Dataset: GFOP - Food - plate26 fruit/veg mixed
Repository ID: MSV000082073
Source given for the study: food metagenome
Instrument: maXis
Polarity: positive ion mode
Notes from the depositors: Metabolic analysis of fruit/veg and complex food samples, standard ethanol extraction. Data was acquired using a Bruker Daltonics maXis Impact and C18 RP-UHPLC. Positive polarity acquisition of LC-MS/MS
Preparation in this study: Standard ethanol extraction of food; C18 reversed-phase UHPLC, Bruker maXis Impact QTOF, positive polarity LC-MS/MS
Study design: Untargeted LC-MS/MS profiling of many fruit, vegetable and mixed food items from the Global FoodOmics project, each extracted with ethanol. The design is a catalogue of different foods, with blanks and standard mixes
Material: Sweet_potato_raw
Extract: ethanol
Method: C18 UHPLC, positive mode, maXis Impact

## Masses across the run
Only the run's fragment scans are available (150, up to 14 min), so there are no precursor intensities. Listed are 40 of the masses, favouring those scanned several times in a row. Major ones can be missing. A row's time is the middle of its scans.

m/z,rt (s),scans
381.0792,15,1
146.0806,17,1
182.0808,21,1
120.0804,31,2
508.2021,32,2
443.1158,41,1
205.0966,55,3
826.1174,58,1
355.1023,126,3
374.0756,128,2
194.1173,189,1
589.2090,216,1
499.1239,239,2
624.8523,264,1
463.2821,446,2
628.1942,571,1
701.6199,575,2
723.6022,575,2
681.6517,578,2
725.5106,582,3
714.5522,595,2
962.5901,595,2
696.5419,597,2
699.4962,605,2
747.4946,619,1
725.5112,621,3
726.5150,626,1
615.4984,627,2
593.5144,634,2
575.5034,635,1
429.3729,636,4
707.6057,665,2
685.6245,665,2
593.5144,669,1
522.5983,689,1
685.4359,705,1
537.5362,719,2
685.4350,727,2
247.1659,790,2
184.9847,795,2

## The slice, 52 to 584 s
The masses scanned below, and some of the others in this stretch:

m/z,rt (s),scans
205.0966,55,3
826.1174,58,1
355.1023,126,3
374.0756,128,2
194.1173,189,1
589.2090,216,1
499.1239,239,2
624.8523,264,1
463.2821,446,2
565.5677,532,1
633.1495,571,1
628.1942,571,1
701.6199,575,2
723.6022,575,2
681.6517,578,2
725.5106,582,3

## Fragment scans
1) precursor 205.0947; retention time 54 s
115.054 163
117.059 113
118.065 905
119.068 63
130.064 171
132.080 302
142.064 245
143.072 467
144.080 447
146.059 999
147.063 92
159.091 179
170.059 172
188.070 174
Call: By mass alone: 142.064 C10H8N+, 132.080 C9H10N+, 118.065 C8H8N+.

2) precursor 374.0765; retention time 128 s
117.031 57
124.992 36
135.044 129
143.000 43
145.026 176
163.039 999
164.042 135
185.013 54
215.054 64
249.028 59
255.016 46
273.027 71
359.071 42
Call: Unassigned.

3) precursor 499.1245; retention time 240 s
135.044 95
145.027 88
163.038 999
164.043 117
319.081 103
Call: Tentatively Isochlorogenic acid A, O=C(C=Cc1ccc(O)c(O)c1)OC1CC(O)(C(=O)O)CC(OC(=O)C=Cc2ccc(O)c(O)c2)C1O (C25H24O12, [M+H-H2O]+). (p = 0.54). Likely class: Organooxygen compounds.
Peaks: 319.081 C16H15O7+ loss of C9H8O4; 163.038 C9H7O3+; 145.027 C9H5O2+; 135.044 C8H7O2+
Possible structures (probability): 54% Isochlorogenic acid A, O=C(C=Cc1ccc(O)c(O)c1)OC1CC(O)(C(=O)O)CC(OC(=O)C=Cc2ccc(O)c(O)c2)C1O as [M+H-H2O]+; 6% 3,4-di-O-caffeoylquinic acid, O=C(C=Cc1ccc(O)c(O)c1)OC1CC(O)(C(=O)O)CC(O)C1OC(=O)C=Cc1ccc(O)c(O)c1 as [M+H-H2O]+; 6% Cynarin, O=C(C=Cc1ccc(O)c(O)c1)OC1CC(OC(=O)C=Cc2ccc(O)c(O)c2)(C(=O)O)CC(O)C1O as [M+H-H2O]+; 5% 3,4-Dicaffeoyl-1,5-quinolactone, O=C(C=Cc1ccc(O)c(O)c1)OC1CC2(O)CC(OC2=O)C1OC(=O)C=Cc1ccc(O)c(O)c1 as [M+H]+; 29% other

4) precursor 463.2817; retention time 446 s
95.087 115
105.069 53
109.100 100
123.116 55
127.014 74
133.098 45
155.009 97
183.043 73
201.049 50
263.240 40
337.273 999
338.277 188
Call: Tentatively CCCCCC=CCC=CCCCCCCCC(=O)OCC(O)COP(=O)(O)OCC or a related isomer (C23H43O7P, [M+H]+). (p = 0.52). Likely class: Glycerophospholipids.
Peaks: 337.273 C21H37O3+ loss of C2H7O4P; 183.043 C12H7O2+; 127.014 C2H8O4P+; 123.116 C9H15+; 109.100 C8H13+; 105.069 C8H9+
Possible structures for C23H43O7P [M+H]+ (probability): 41% CCCCCC=CCC=CCCCCCCCC(=O)OCC(O)COP(=O)(O)OCC; 5% CCCCCC=CCC=CCCCCCCCC(=O)OC(CO)COP(=O)(O)OCC (in silico); 54% other

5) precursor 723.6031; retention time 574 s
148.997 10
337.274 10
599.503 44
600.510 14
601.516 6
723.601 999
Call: Best ion formula, uncertain: C44H80N2NaO4+. Another ion of the same compound would help confirm this. (p = 0.69).
Peaks: 723.601 C44H80N2NaO4+ (precursor); 337.274 C21H37O3+

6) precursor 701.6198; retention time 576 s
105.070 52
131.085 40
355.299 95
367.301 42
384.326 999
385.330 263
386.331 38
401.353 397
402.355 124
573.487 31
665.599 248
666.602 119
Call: Best ion formula, uncertain: C44H81N2O4+. (p = 0.67). Likely class: Fatty Acyls.
Peaks: 665.599 C44H77N2O2+ loss of 2 H2O; 401.353 C26H45N2O+; 384.326 C26H42NO+; 367.301 C26H39O+; 355.299 C25H39O+; 105.070 C8H9+
Possible structures for C44H80N2O4 [M+H]+ (probability): 28% CCCCCCC(O)CCCCCCCCCCC(=O)NCc1cccc(CNC(=O)CCCCCCCCCCC(O)CCCCCC)c1; 17% CCCCCCC(O)CCCCCCCCCCC(=O)NCc1ccc(CNC(=O)CCCCCCCCCCC(O)CCCCCC)cc1; 3% CCCCCCCC(O)CCCCCCCCCC(=O)NCc1cccc(CNC(=O)CCCCCCCCCC(O)CCCCCCC)c1; 52% other

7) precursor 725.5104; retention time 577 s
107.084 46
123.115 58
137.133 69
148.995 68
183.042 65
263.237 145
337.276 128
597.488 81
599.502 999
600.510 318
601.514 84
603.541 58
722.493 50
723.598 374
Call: Ion C41H74O8P+, likely [M+H]+ of C41H73O8P; structure open. (p = 0.94).
Peaks: 600.510 C39H68O4+•; 599.502 C39H67O4+ loss of C2H7O4P; 263.237 C18H31O+; 137.133 C10H17+; 107.084 C8H11+

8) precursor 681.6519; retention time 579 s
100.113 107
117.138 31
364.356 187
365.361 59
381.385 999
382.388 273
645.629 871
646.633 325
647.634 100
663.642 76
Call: Tentatively CCCCCCC(O)CCCCCCCCCCC(=O)NCCCCCCNC(=O)CCCCCCCCCCC(O)CCCCCC or a related isomer (C42H84N2O4, [M+H]+). (p = 0.51). Likely class: Fatty Acyls.
Peaks: 663.642 C42H83N2O3+ loss of H2O; 645.629 C42H81N2O2+ loss of 2 H2O; 381.385 C24H49N2O+; 364.356 C24H46NO+; 100.113 C6H14N+

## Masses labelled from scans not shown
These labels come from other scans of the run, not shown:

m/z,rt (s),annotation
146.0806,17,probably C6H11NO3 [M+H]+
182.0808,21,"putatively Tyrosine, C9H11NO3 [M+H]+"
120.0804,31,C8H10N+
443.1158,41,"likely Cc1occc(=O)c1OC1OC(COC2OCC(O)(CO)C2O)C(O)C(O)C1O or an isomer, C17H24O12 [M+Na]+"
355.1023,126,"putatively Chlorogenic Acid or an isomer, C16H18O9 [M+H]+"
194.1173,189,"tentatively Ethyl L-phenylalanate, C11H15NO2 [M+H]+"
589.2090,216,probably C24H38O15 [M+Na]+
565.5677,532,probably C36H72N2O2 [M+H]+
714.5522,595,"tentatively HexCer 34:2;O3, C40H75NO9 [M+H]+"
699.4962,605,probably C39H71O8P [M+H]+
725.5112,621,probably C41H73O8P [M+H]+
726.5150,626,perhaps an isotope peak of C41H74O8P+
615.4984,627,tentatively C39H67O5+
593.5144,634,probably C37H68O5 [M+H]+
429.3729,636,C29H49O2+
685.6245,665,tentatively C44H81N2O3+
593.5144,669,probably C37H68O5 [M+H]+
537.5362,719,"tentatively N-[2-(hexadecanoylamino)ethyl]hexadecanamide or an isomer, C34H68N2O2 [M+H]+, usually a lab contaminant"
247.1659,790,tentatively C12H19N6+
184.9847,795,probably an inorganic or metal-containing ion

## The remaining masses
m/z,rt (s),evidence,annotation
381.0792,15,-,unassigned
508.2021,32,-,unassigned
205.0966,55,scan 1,unassigned
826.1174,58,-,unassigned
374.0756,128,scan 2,unassigned
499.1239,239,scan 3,"tentatively Isochlorogenic acid A, C25H24O12 [M+H-H2O]+"
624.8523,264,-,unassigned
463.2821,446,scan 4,"tentatively CCCCCC=CCC=CCCCCCCCC(=O)OCC(O)COP(=O)(O)OCC or an isomer, C23H43O7P [M+H]+"
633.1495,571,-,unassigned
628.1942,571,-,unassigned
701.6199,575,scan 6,tentatively C44H81N2O4+
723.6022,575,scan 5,tentatively C44H80N2NaO4+
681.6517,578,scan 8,"tentatively CCCCCCC(O)CCCCCCCCCCC(=O)NCCCCCCNC(=O)CCCCCCCCCCC(O)CCCCCC or an isomer, C42H84N2O4 [M+H]+, usually a lab contaminant"
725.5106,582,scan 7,probably C41H73O8P [M+H]+
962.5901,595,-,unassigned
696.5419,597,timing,probably [M+H-H2O]+ of the molecule that gives 714.5522 (tentatively HexCer 34:2;O3)
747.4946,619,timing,probably [M+Na]+ of the molecule that gives 725.5112 (C41H73O8P)
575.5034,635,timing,probably [M+H-H2O]+ of the molecule that gives 593.5144 (C37H68O5)
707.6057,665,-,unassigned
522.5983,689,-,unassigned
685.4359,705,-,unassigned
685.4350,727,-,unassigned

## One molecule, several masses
- At 595 s, 2 masses probably come from one molecule, tentatively HexCer 34:2;O3 (C40H75NO9): 714.5522 [M+H]+ and 696.5419 [M+H-H2O]+.
- At 621 s, 2 masses probably come from one molecule, C41H73O8P: 725.5112 [M+H]+ and 747.4946 [M+Na]+.
- At 634 s, 2 masses probably come from one molecule, C37H68O5: 593.5144 [M+H]+ and 575.5034 [M+H-H2O]+.